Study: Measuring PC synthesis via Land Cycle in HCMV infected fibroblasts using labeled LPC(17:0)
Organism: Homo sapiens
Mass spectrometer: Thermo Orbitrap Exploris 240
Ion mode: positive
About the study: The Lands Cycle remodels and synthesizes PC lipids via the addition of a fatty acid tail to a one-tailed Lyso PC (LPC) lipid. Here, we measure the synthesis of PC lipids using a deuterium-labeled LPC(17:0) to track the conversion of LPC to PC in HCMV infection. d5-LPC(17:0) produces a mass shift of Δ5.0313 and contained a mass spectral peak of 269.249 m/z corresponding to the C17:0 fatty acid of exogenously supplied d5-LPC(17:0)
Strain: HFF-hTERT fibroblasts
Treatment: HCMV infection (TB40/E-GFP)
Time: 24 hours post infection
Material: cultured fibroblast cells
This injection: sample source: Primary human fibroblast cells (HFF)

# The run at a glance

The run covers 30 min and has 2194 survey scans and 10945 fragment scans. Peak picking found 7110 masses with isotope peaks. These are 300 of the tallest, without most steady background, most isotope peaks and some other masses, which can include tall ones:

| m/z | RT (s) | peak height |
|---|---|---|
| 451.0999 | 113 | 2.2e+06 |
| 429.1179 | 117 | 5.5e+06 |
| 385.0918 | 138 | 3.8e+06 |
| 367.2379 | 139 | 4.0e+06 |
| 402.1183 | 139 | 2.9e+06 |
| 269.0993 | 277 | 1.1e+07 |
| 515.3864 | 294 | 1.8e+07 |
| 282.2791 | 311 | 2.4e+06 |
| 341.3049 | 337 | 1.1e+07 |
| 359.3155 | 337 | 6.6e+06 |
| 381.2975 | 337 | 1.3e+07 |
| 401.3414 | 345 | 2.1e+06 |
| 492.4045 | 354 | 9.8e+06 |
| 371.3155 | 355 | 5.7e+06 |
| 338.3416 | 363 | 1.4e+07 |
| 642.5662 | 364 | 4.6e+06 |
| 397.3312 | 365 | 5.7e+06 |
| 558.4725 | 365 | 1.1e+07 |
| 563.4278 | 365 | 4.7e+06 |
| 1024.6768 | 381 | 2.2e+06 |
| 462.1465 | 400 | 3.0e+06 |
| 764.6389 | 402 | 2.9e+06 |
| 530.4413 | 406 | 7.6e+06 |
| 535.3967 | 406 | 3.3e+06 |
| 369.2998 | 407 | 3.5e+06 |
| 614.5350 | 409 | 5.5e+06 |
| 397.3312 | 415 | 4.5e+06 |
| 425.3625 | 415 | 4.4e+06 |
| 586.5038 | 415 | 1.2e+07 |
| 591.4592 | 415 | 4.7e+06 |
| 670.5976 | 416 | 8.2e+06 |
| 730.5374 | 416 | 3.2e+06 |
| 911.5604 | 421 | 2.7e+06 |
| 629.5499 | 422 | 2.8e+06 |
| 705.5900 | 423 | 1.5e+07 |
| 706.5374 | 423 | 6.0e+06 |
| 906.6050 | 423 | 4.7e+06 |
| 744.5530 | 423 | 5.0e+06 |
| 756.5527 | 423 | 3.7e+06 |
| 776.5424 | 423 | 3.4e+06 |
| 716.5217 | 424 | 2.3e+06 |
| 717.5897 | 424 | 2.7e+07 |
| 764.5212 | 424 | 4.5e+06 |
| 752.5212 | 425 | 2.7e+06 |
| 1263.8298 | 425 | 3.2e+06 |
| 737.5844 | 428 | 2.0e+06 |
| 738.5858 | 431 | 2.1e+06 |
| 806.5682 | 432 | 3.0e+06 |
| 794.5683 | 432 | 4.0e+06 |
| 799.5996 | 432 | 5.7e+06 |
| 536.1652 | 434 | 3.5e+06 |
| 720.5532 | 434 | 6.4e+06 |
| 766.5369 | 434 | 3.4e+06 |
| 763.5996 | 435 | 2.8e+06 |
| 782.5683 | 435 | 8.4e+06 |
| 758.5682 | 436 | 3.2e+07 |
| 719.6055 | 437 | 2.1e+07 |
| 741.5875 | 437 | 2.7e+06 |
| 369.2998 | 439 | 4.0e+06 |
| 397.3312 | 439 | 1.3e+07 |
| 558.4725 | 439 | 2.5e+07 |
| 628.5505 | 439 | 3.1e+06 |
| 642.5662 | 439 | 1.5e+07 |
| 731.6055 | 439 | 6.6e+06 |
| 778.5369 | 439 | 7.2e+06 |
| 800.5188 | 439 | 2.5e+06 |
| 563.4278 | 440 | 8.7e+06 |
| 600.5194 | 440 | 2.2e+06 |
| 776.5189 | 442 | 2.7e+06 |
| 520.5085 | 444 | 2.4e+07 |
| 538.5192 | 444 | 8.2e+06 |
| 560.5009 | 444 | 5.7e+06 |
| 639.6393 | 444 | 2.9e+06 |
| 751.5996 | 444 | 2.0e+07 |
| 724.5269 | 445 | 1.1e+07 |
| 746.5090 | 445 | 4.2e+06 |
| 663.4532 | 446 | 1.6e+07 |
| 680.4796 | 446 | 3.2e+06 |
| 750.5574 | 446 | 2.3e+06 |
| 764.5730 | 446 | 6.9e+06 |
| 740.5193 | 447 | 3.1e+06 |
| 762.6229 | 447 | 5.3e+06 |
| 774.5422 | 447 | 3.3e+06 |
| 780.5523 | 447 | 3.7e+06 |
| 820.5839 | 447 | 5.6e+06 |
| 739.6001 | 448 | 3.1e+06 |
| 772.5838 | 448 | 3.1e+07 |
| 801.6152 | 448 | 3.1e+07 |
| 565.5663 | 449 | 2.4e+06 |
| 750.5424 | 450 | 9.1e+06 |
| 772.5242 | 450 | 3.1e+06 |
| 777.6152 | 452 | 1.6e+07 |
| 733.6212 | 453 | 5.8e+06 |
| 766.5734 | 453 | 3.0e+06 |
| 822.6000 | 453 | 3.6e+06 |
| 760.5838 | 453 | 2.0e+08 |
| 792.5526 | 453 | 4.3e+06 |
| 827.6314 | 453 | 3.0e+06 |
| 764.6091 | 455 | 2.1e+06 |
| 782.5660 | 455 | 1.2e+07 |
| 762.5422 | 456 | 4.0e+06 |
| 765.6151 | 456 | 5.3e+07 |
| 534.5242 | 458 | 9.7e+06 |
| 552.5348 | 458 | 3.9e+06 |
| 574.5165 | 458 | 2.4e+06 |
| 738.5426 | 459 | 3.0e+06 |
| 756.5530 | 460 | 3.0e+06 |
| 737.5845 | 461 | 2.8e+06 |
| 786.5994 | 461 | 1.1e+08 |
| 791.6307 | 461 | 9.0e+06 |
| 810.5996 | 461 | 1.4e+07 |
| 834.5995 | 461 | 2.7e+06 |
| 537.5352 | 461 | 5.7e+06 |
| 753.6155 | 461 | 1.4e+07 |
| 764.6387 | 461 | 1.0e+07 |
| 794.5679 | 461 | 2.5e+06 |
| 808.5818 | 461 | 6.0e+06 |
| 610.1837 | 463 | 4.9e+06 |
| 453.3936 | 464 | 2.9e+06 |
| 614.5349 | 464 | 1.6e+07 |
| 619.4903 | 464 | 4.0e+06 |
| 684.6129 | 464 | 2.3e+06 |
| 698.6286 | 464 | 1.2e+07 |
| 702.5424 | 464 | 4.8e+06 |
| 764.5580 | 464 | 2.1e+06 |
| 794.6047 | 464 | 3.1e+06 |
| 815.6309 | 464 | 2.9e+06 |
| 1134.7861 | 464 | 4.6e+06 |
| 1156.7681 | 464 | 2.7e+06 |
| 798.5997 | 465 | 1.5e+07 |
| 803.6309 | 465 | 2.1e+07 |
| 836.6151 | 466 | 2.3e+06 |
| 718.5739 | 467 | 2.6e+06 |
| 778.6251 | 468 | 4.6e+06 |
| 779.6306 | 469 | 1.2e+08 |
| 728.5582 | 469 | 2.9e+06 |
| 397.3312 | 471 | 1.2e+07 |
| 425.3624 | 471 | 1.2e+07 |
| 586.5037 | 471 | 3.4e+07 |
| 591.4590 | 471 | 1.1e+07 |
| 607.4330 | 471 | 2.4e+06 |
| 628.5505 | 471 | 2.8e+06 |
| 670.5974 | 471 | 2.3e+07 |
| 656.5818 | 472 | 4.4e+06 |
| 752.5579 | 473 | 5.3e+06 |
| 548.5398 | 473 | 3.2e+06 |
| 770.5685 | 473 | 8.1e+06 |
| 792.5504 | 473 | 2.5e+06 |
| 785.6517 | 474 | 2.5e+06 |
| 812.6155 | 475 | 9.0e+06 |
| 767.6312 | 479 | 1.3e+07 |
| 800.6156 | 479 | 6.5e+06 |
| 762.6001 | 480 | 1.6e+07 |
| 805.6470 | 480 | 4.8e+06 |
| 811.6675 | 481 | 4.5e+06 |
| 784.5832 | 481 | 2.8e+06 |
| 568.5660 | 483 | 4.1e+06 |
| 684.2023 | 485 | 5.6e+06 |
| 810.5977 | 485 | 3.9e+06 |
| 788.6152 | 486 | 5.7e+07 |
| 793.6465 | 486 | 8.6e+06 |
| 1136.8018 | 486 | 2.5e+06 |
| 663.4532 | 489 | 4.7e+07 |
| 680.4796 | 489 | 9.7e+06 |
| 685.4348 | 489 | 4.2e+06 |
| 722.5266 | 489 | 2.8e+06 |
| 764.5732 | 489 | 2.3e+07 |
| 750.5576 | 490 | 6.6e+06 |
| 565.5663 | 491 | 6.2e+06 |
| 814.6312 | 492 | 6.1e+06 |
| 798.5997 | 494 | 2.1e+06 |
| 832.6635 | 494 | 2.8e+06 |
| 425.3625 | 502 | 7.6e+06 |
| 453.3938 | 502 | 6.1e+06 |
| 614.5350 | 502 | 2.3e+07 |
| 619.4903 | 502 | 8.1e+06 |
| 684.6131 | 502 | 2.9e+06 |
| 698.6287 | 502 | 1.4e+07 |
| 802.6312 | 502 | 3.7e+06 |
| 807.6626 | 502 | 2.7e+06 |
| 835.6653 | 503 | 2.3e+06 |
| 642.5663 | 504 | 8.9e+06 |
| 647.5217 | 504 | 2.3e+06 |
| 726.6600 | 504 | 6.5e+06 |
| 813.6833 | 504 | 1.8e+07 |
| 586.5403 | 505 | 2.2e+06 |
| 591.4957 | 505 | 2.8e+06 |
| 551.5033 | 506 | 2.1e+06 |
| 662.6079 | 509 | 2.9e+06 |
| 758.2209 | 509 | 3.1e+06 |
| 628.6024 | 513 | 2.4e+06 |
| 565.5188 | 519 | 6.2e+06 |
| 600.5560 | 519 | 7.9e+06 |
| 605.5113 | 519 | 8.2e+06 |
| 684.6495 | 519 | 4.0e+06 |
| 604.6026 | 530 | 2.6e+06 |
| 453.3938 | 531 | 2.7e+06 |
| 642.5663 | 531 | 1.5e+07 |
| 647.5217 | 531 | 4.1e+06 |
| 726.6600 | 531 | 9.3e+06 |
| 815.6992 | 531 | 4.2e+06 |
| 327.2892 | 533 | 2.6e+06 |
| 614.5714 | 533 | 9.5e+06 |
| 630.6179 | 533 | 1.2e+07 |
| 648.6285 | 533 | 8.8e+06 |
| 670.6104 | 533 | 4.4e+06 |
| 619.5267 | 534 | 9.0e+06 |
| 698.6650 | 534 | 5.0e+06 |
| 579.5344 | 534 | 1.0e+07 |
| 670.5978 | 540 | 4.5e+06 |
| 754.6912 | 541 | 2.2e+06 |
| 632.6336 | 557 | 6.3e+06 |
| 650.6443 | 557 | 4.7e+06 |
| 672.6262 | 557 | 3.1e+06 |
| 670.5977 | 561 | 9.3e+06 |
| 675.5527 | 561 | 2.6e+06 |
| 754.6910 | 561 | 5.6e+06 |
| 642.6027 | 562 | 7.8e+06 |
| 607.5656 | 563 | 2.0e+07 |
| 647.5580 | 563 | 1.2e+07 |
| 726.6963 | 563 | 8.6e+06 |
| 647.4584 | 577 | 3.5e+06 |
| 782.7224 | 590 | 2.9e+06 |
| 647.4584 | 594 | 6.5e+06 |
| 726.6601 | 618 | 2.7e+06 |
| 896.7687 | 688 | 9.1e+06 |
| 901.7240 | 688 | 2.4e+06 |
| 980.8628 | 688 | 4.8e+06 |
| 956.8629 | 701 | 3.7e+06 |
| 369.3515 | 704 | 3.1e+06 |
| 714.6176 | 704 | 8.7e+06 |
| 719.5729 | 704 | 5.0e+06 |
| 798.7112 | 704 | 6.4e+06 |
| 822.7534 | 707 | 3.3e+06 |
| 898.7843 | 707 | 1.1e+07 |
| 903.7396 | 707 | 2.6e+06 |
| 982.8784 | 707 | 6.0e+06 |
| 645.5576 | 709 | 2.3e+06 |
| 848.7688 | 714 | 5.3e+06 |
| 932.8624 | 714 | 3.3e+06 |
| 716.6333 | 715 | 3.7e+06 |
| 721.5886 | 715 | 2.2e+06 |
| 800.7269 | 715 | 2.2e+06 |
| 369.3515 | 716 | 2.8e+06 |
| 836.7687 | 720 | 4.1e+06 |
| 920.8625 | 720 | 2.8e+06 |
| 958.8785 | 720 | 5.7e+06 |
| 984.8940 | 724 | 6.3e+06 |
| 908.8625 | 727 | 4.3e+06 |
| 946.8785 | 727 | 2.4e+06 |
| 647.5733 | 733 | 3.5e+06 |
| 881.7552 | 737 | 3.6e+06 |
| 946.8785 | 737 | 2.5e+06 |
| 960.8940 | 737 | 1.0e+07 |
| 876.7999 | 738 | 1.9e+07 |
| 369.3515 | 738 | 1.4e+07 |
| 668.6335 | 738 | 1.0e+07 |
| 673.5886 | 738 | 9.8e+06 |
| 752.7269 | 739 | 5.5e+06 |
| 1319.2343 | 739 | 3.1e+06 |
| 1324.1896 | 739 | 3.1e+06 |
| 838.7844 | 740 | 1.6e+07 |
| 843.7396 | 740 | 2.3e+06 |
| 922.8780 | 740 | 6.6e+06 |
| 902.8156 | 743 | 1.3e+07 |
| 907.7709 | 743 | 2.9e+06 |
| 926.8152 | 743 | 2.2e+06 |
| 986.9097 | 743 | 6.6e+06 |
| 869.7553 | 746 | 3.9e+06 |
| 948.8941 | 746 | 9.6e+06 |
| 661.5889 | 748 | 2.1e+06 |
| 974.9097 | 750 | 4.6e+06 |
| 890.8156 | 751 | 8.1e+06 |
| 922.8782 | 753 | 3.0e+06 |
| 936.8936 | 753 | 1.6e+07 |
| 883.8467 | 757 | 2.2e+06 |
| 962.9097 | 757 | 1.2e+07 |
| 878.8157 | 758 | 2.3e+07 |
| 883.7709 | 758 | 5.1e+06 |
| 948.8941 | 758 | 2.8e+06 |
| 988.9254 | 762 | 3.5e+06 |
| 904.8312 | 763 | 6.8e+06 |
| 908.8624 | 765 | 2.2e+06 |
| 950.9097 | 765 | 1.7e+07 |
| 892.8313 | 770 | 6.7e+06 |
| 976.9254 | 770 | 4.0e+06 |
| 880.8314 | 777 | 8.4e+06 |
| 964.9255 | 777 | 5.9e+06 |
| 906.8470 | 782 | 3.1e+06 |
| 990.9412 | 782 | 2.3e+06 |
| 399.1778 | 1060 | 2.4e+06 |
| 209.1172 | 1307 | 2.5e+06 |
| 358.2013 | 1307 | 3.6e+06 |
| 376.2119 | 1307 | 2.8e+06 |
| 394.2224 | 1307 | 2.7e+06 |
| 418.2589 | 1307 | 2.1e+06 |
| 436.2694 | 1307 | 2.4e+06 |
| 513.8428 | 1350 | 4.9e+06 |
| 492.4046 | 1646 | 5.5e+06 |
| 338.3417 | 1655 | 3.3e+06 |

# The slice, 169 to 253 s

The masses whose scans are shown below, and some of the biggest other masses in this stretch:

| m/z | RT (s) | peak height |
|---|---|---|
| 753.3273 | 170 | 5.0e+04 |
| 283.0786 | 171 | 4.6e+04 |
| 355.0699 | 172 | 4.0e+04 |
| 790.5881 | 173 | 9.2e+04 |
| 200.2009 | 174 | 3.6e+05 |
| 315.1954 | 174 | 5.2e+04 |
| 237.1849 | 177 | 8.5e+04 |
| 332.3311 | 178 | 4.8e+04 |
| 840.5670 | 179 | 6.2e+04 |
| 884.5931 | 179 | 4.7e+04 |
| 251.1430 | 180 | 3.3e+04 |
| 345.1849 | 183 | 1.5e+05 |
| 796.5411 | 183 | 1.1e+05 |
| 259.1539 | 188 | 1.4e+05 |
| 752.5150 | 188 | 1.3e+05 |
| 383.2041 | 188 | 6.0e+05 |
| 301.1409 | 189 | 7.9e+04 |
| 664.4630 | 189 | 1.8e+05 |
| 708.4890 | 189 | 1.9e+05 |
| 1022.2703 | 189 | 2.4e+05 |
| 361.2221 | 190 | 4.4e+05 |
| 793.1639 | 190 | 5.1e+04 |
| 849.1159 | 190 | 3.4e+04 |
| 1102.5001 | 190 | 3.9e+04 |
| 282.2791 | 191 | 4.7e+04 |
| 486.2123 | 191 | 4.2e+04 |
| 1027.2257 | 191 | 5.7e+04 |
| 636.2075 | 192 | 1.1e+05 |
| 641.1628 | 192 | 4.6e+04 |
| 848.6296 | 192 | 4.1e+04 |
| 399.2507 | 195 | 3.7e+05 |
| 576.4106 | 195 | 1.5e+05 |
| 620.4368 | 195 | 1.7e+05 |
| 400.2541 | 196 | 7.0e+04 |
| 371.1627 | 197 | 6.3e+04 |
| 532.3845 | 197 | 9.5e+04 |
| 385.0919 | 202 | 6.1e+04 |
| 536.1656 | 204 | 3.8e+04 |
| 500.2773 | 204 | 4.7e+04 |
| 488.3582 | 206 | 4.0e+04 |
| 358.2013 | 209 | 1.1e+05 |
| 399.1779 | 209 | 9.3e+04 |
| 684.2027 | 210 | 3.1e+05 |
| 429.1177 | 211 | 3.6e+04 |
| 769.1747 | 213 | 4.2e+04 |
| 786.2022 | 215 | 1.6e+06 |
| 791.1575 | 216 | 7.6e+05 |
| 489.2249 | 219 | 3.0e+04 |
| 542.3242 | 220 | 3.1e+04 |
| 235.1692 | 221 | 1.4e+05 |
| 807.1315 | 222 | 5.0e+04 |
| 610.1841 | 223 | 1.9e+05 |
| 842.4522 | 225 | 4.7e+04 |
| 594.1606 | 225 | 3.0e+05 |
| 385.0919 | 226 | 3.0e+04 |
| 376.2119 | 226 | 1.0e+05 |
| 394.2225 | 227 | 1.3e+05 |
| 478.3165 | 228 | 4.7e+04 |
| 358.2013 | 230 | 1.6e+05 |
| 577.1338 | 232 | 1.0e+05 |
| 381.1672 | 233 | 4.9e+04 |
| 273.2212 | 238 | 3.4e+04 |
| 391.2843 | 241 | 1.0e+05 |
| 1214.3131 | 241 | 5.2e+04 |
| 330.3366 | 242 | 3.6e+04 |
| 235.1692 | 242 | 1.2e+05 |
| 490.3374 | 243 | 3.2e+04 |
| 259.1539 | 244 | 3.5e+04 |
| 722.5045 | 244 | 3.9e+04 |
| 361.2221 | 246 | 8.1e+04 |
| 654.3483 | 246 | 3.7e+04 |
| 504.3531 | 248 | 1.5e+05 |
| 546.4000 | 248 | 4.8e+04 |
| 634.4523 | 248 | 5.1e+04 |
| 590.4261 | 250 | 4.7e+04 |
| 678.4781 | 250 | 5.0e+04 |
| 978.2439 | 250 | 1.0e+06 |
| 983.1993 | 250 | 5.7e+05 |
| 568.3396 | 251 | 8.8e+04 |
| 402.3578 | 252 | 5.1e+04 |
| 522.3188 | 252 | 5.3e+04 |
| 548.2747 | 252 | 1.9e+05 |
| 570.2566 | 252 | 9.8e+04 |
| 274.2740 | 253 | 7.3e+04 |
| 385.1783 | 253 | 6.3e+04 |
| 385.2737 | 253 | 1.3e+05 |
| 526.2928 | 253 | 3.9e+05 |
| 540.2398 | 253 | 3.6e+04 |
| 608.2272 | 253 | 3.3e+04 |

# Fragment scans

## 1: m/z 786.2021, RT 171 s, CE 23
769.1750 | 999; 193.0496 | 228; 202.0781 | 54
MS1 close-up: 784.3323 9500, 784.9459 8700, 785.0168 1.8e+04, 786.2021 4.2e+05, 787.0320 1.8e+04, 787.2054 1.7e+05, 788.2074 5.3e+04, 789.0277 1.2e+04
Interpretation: [M+NH4]+ of C40H32O16, probably O=C1OCCOC(=O)c2ccc(cc2)C(=O)OCCOC(=O)c2ccc(cc2)C(=O)OCCOC(=O)c2ccc(cc2)C(=O)OCCOC(=O)c2ccc1cc2. Estimated probability 0.72.
Peak formulas, by exact mass: m/z 769.1750 C40H33O16+ (NH3 lost); m/z 193.0496 C10H9O4+
Ranked candidates for C40H32O16 [M+NH4]+: O=C1OCCOC(=O)c2ccc(cc2)C(=O)OCCOC(=O)c2ccc(cc2)C(=O)OCCOC(=O)c2ccc(cc2)C(=O)OCCOC(=O)c2ccc1cc2 (0.72); none of these (0.28)

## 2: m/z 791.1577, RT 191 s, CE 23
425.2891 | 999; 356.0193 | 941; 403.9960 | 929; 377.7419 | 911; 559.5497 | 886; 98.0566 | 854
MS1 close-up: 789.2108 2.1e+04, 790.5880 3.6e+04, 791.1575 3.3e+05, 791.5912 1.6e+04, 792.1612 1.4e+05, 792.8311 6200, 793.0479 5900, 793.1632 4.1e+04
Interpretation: This mass peaks at the same time as that of scan 1, and together they fit one molecule, C40H32O16, as [M+NH4]+ there and [M+Na]+ here. So this ion is probably C40H32NaO16+.

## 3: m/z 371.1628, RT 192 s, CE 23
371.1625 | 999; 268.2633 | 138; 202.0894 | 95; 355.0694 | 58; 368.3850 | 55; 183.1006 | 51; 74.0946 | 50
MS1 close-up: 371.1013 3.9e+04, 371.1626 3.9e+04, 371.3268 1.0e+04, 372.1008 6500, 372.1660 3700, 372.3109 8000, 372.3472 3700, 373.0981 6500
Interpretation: Reads as siloxane background ion. This scan alone may not settle the call. Estimated probability 0.93. The spectrum may be mixed.

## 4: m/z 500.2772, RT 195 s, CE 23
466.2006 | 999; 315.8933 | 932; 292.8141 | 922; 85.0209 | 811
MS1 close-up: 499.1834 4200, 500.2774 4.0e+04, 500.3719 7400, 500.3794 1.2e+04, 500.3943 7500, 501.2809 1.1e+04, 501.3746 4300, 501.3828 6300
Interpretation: Best ion formula, uncertain: C25H43NO7P+. This scan alone may not settle the call.

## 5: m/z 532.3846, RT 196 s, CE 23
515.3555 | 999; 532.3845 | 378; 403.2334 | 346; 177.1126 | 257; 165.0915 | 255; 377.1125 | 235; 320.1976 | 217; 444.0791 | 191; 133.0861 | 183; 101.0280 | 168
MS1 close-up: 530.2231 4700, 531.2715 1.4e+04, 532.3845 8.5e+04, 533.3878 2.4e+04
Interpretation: Ion formula C28H54NO8+; adduct and structure open. This scan alone may not settle the call.

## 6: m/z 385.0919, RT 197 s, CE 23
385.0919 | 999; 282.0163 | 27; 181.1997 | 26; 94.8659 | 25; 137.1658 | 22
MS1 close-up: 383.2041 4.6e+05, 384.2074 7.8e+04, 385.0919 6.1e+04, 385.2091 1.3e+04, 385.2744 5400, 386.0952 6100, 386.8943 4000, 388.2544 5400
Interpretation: Best ion formula, uncertain: C20H17O8+. This scan alone may not settle the call.

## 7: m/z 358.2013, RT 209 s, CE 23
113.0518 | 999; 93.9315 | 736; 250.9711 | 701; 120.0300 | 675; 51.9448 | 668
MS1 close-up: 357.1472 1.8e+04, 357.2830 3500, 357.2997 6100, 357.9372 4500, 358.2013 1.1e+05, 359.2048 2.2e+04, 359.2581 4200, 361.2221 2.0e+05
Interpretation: Best ion formula, uncertain: C21H28NO4+. This scan alone may not settle the call.

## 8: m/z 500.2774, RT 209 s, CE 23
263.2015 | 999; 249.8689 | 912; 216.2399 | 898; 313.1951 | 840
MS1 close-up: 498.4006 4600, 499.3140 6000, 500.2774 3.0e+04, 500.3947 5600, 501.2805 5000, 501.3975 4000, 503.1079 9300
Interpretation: Best ion formula, uncertain: C25H43NO7P+. This scan alone may not settle the call.

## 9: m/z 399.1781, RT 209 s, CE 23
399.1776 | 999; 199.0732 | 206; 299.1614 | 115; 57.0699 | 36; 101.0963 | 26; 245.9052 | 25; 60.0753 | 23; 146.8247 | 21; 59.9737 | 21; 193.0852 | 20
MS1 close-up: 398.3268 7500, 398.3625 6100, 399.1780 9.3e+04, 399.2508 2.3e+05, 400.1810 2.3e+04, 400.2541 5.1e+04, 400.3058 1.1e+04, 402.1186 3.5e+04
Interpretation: Best ion formula, uncertain: C21H28NaO6+. This scan alone may not settle the call. Estimated probability 0.70. The spectrum may be mixed.
Peak formulas, by exact mass: m/z 399.1776 C21H28NaO6+ (precursor); m/z 299.1614 C17H24NaO3+; m/z 199.0732 C11H12NaO2+; m/z 193.0852 C11H13O3+; m/z 101.0963 C6H13O+; m/z 57.0699 C4H9+

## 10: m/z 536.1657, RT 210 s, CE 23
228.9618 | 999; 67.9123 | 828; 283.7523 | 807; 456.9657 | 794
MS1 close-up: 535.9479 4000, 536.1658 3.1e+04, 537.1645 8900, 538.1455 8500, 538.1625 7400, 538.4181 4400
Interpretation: Reads as siloxane background ion. This scan alone may not settle the call. Estimated probability 0.93.

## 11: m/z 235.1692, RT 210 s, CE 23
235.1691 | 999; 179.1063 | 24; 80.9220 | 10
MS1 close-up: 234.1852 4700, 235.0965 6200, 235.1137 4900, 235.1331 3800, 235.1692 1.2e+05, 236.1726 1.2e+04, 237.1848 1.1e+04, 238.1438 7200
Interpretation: Ion formula C15H23O2+; adduct and structure open. This scan alone may not settle the call. Estimated probability 0.96.
Peak formulas, by exact mass: m/z 235.1691 C15H23O2+ (precursor); m/z 179.1063 C11H15O2+ (C4H8 lost)

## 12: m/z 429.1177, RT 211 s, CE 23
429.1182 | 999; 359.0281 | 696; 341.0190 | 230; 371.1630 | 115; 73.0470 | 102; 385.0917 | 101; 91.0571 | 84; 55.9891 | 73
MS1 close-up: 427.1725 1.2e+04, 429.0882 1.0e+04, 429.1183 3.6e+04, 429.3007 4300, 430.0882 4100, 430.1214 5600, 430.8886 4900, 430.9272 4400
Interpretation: Reads as siloxane background ion. Estimated probability 0.95.

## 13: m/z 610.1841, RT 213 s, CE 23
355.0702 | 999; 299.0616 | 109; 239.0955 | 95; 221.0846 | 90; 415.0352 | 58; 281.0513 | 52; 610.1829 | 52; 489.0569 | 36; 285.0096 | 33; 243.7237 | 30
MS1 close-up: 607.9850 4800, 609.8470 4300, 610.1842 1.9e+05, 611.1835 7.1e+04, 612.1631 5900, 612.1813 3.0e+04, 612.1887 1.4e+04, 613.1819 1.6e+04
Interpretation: Reads as siloxane background ion. Estimated probability 0.95.

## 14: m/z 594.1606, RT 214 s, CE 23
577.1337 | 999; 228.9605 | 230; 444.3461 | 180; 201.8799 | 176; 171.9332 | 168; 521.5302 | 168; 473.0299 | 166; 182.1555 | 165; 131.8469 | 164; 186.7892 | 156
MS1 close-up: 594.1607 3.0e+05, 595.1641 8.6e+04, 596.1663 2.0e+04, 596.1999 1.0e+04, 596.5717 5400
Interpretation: Best ion formula, uncertain: C30H28NO12+. This scan alone may not settle the call. Much of the strong signal is not assigned to this ion.

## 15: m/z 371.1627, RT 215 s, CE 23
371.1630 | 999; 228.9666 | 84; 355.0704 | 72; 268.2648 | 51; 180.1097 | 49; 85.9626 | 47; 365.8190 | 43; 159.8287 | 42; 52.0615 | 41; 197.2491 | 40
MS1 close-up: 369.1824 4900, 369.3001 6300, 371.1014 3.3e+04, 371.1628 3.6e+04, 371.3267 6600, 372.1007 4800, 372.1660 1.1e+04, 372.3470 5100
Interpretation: Reads as siloxane background ion. This scan alone may not settle the call. Estimated probability 0.93. The spectrum may be mixed.

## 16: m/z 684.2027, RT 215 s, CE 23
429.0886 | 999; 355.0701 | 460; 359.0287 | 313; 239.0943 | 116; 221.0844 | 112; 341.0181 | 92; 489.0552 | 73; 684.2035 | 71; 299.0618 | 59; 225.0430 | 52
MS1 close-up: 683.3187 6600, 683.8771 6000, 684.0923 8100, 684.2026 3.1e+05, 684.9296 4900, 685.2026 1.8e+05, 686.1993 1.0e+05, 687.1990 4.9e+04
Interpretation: Reads as siloxane background ion. Estimated probability 0.95.

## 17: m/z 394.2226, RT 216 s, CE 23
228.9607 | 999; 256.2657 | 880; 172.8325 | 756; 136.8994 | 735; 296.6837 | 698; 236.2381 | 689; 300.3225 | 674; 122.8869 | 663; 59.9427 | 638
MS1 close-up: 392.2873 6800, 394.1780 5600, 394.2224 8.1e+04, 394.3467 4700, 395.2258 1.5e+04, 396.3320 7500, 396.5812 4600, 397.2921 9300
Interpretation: Best ion formula, uncertain: C21H32NO6+. Another ion of the same compound would help confirm this. Much of the strong signal is not assigned to this ion.

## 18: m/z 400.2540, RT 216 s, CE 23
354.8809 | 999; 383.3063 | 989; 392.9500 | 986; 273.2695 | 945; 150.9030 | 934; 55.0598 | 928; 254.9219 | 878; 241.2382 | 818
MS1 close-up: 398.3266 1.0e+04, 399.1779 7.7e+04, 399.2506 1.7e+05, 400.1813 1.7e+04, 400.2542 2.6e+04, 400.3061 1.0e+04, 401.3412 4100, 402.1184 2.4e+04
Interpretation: Ion formula C18H40O7P+; adduct and structure open. The selected precursor is its M+1 isotope peak. The spectrum may be mixed.

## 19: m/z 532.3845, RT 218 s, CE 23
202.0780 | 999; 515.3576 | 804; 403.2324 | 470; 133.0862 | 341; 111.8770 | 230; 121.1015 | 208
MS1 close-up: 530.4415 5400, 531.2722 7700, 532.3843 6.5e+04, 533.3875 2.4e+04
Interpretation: Tentatively CC(C)(C)CC(C)(C)c1ccc(OCCOCCOCCOCCOCCOCCOCCO)cc1 (C28H50O8, [M+NH4]+). Estimated probability 0.67. Likely class: Benzene and substituted derivatives.
Peak formulas, by exact mass: m/z 515.3576 C28H51O8+ (NH3 lost); m/z 403.2324 C20H35O8+; m/z 202.0780 C16H10+•; m/z 121.1015 C9H13+
Ranked candidates for C28H50O8 [M+NH4]+: CC(C)(C)CC(C)(C)c1ccc(OCCOCCOCCOCCOCCOCCOCCO)cc1 (0.67); CCCCCC(C)(C)c1ccc(OCCOCCOCCOCCOCCOCCOCCO)cc1 (0.04); none of these (0.29)

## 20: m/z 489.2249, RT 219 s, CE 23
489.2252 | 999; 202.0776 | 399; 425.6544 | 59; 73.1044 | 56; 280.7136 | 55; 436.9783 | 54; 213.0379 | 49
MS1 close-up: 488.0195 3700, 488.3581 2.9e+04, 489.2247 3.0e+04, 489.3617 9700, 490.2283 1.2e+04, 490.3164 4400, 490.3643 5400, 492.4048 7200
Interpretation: Candidate ion formulas, none certain: C31H34FO2S+, score 0.18. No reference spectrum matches.

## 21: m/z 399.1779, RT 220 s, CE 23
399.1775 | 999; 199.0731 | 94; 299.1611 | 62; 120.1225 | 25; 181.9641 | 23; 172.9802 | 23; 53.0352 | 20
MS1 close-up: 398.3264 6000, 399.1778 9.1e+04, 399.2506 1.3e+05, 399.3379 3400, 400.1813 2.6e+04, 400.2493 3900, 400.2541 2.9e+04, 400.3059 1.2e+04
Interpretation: Best ion formula, uncertain: C21H28NaO6+. This scan alone may not settle the call. Estimated probability 0.72. The spectrum may be mixed.
Peak formulas, by exact mass: m/z 399.1775 C21H28NaO6+ (precursor); m/z 299.1611 C17H24NaO3+; m/z 199.0731 C11H12NaO2+

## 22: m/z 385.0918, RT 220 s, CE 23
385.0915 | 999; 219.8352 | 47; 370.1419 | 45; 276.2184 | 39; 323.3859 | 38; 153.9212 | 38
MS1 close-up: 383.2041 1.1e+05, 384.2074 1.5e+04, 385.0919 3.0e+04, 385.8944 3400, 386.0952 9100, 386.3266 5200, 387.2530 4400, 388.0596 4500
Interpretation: Best ion formula, uncertain: C20H17O8+. This scan alone may not settle the call.

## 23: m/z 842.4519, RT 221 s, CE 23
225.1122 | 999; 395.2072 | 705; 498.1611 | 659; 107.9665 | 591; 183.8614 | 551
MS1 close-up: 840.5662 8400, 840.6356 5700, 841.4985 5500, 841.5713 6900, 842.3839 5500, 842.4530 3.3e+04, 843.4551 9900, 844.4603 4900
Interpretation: Best ion formula, uncertain: C42H68NO16+. Estimated probability 0.52.
Peak formulas, by exact mass: m/z 498.1611 C22H28NO12+; m/z 395.2072 C21H31O7+; m/z 225.1122 C12H17O4+

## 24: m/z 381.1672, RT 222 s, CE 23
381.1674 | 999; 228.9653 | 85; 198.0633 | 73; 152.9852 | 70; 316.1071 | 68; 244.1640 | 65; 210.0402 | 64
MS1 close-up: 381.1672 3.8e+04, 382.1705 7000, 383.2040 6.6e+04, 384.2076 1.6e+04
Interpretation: Best ion formula, uncertain: C21H26NaO5+. Another ion of the same compound would help confirm this.

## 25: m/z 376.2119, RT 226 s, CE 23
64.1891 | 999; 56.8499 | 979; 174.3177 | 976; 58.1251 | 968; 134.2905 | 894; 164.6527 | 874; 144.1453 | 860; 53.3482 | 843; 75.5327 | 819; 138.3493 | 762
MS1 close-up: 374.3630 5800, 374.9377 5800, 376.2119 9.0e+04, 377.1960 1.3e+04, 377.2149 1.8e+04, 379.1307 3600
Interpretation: Best ion formula, uncertain: C21H30NO5+. This scan alone may not settle the call. Much of the strong signal is not assigned to this ion.

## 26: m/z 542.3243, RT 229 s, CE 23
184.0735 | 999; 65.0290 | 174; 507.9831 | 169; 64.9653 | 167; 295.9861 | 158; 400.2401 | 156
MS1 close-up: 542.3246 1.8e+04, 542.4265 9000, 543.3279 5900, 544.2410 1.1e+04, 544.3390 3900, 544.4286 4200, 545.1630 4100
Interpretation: Tentatively the lipid LPC 20:5 (C28H48NO7P, [M+H]+). Estimated probability 0.63.
Peak formulas, by exact mass: m/z 184.0735 C5H15NO4P+

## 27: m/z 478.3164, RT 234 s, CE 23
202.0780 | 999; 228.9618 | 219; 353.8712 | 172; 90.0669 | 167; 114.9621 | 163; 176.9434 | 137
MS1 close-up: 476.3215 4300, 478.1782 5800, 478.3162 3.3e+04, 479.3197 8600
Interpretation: Best ion formula, uncertain: C27H44NO6+. This scan alone may not settle the call. Estimated probability 0.70.
Peak formulas, by exact mass: m/z 202.0780 C16H10+•

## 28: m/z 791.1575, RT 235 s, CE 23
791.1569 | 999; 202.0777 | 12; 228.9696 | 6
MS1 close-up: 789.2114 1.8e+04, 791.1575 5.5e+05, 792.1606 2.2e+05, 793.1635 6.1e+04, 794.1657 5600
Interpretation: This mass peaks at the same time as that of scan 1, and the two masses fit one molecule, C40H32O16, as [M+NH4]+ there and [M+Na]+ here. Tentatively O=C1OCCOC(=O)c2ccc(cc2)C(=O)OCCOC(=O)c2ccc(cc2)C(=O)OCCOC(=O)c2ccc(cc2)C(=O)OCCOC(=O)c2ccc1cc2 (C40H32O16, [M+Na]+). Another ion of the same compound would help confirm this. Estimated probability 0.67.
Peak formulas, by exact mass: m/z 791.1569 C40H32NaO16+ (precursor); m/z 202.0777 C16H10+•

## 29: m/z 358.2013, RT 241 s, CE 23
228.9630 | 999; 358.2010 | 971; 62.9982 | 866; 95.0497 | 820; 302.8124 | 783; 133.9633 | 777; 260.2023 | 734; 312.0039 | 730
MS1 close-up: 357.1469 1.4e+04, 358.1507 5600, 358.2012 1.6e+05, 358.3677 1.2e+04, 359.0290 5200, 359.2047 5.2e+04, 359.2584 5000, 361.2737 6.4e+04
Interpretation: Ion formula C21H28NO4+; adduct and structure open. This scan alone may not settle the call.

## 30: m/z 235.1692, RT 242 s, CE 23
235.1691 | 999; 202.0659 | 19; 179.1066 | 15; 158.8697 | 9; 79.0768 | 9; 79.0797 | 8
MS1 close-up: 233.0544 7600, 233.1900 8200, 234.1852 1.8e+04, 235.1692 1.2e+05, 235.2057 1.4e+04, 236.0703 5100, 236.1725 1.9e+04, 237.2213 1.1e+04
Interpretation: Best ion formula, uncertain: C15H23O2+.

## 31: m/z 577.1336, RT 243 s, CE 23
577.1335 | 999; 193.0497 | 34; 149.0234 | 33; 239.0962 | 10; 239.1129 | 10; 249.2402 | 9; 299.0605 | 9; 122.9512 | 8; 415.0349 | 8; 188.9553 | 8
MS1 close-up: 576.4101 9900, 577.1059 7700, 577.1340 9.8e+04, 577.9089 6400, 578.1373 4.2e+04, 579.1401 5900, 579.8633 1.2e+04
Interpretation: Best ion formula, uncertain: C30H25O12+. Estimated probability 0.86.
Peak formulas, by exact mass: m/z 577.1335 C30H25O12+ (precursor); m/z 193.0497 C10H9O4+; m/z 149.0234 C8H5O3+
Ranked candidates for C30H24O12 [M+H]+: O=C1OCCOC(=O)c2cccc(c2)C(=O)OCCOC(=O)c2cccc(c2)C(=O)OCCOC(=O)c2cccc1c2 (0.07); O=C1OCCOC(=O)c2cccc(c2)C(=O)OCCOC(=O)c2cccc(c2)C(=O)OCCOC(=O)c2ccc1cc2 (0.04); none of these (0.89)

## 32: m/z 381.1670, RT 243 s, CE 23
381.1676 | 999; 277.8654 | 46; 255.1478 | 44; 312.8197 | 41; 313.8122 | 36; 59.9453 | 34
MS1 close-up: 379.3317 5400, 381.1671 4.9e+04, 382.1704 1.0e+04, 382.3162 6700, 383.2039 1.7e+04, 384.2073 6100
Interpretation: Best ion formula, uncertain: C21H26NaO5+. Another ion of the same compound would help confirm this.

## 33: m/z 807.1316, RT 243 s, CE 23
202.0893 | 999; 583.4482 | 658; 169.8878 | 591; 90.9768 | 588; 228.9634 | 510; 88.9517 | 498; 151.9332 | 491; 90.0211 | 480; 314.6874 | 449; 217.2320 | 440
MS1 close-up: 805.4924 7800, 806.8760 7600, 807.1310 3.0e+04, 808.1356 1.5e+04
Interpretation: Best ion formula, uncertain: C40H32KO16+. Another ion of the same compound would help confirm this. Much of the strong signal is not assigned to this ion.

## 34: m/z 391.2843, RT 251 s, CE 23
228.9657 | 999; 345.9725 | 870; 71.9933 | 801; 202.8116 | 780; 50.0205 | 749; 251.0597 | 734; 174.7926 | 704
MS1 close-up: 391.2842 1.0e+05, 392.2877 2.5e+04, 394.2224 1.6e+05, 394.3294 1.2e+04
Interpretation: Best ion formula, uncertain: C24H39O4+. This scan alone may not settle the call. Much of the strong signal is not assigned to this ion.

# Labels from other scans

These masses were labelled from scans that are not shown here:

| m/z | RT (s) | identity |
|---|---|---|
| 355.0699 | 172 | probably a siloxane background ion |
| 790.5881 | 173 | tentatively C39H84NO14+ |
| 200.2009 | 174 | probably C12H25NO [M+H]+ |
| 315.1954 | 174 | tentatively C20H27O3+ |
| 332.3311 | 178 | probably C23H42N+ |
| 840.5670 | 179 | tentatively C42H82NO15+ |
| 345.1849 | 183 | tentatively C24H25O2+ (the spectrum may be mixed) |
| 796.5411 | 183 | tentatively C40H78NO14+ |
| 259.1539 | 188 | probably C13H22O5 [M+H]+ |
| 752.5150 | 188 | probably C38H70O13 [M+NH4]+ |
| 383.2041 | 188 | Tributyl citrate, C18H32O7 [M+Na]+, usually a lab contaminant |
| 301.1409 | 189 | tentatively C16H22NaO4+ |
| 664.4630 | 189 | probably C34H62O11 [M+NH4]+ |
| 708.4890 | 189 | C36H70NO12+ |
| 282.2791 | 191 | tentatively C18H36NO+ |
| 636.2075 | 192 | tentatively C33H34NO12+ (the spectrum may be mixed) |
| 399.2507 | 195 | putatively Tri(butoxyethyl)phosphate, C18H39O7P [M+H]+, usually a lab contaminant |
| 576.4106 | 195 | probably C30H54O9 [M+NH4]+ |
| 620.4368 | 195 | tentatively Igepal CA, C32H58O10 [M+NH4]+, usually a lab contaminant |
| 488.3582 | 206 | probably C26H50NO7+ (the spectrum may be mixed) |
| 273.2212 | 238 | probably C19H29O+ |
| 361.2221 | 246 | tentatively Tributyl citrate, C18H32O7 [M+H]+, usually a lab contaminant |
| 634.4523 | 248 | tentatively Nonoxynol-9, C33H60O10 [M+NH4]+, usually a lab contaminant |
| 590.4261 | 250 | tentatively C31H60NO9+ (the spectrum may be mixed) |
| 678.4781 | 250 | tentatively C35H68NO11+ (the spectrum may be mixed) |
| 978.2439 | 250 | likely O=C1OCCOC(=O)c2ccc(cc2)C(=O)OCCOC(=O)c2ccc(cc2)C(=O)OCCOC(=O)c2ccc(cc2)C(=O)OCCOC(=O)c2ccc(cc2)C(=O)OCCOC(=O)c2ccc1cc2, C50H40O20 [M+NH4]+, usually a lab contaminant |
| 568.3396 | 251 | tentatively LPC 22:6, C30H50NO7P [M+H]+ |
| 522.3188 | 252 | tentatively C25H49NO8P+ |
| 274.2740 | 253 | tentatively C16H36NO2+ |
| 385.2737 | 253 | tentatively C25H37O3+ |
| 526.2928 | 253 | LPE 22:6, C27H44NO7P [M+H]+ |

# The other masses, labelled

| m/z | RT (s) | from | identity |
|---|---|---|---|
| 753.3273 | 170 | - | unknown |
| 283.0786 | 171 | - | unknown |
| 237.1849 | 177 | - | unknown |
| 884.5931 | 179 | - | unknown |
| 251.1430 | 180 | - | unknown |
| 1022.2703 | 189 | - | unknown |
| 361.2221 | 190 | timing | probably [M+H]+ of the molecule that gives 383.2041 (Tributyl citrate), usually a lab contaminant |
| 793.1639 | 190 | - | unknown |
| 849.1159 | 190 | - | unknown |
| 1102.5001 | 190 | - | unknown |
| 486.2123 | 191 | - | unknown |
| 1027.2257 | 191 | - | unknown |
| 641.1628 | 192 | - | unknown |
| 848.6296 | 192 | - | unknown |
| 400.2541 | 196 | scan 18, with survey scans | probably an isotope peak of 399.2507 |
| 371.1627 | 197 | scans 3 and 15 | probably a siloxane background ion |
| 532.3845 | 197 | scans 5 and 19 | tentatively CC(C)(C)CC(C)(C)c1ccc(OCCOCCOCCOCCOCCOCCOCCO)cc1, C28H50O8 [M+NH4]+, usually a lab contaminant |
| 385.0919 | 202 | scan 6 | tentatively C20H17O8+ |
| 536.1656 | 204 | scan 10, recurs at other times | probably a siloxane background ion (perhaps background, or a peak's tail) |
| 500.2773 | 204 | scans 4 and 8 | tentatively C25H43NO7P+ |
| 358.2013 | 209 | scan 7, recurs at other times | tentatively C21H28NO4+ (perhaps background, or a peak's tail) |
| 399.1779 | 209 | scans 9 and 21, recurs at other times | tentatively C21H28NaO6+ (the spectrum may be mixed) (perhaps background, or a peak's tail) |
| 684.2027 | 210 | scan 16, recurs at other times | probably a siloxane background ion (perhaps background, or a peak's tail) |
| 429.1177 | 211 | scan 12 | probably a siloxane background ion |
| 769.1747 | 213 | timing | probably [M+H]+ of the molecule that gives 786.2022 (C40H32O16), usually a lab contaminant |
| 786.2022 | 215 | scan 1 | likely O=C1OCCOC(=O)c2ccc(cc2)C(=O)OCCOC(=O)c2ccc(cc2)C(=O)OCCOC(=O)c2ccc(cc2)C(=O)OCCOC(=O)c2ccc1cc2, C40H32O16 [M+NH4]+, usually a lab contaminant |
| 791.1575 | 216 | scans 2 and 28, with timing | probably [M+Na]+ of the molecule that gives 786.2022 (C40H32O16), usually a lab contaminant |
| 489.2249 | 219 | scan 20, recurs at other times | unknown (perhaps background, or a peak's tail) |
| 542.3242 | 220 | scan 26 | tentatively LPC 20:5, C28H48NO7P [M+H]+ |
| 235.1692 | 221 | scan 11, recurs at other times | probably C15H23O2+ (perhaps background, or a peak's tail) |
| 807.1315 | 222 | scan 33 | tentatively C40H32KO16+ (the spectrum may be mixed) |
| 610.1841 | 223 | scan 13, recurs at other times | probably a siloxane background ion (perhaps background, or a peak's tail) |
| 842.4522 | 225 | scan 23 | tentatively C42H68NO16+ |
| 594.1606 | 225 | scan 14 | tentatively C30H28NO12+ (the spectrum may be mixed) |
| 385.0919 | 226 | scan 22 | tentatively C20H17O8+ |
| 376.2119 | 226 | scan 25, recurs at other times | tentatively C21H30NO5+ (the spectrum may be mixed) (perhaps background, or a peak's tail) |
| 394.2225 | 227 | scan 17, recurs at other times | tentatively C21H32NO6+ (the spectrum may be mixed) (perhaps background, or a peak's tail) |
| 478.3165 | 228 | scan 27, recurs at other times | tentatively C27H44NO6+ (perhaps background, or a peak's tail) |
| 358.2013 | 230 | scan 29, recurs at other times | probably C21H28NO4+ (perhaps background, or a peak's tail) |
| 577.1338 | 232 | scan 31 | tentatively C30H25O12+ |
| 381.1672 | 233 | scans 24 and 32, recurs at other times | tentatively C21H26NaO5+ (perhaps background, or a peak's tail) |
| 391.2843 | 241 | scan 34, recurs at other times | tentatively C24H39O4+ (the spectrum may be mixed) (perhaps background, or a peak's tail) |
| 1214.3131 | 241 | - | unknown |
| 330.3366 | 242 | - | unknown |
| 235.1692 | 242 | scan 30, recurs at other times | tentatively C15H23O2+ (perhaps background, or a peak's tail) |
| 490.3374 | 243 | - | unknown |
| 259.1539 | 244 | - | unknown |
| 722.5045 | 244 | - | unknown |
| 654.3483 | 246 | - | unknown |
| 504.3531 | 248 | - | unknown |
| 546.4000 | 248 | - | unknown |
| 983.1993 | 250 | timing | probably [M+Na]+ of the molecule that gives 978.2439 (C50H40O20), usually a lab contaminant |
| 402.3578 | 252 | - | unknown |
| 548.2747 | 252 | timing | probably [M+Na]+ of the molecule that gives 526.2928 (LPE 22:6) |
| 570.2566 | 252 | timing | probably [M+2Na-H]+ of the molecule that gives 526.2928 (LPE 22:6) |
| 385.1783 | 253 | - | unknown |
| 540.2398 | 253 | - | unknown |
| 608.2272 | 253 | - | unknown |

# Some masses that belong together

- At 188 s, 2 masses probably come from one molecule, Tributyl citrate (C18H32O7), usually a lab contaminant: 383.2041 [M+Na]+ and 361.2221 [M+H]+.
- At 215 s, 3 masses probably come from one molecule, likely O=C1OCCOC(=O)c2ccc(cc2)C(=O)OCCOC(=O)c2ccc(cc2)C(=O)OCCOC(=O)c2ccc(cc2)C(=O)OCCOC(=O)c2ccc1cc2 (C40H32O16), usually a lab contaminant: 786.2022 [M+NH4]+, 769.1747 [M+H]+ and 791.1575 [M+Na]+.
- At 250 s, 2 masses probably come from one molecule, likely O=C1OCCOC(=O)c2ccc(cc2)C(=O)OCCOC(=O)c2ccc(cc2)C(=O)OCCOC(=O)c2ccc(cc2)C(=O)OCCOC(=O)c2ccc(cc2)C(=O)OCCOC(=O)c2ccc1cc2 (C50H40O20), usually a lab contaminant: 978.2439 [M+NH4]+ and 983.1993 [M+Na]+.
- At 253 s, 3 masses probably come from one molecule, LPE 22:6 (C27H44NO7P): 526.2928 [M+H]+, 548.2747 [M+Na]+ and 570.2566 [M+2Na-H]+.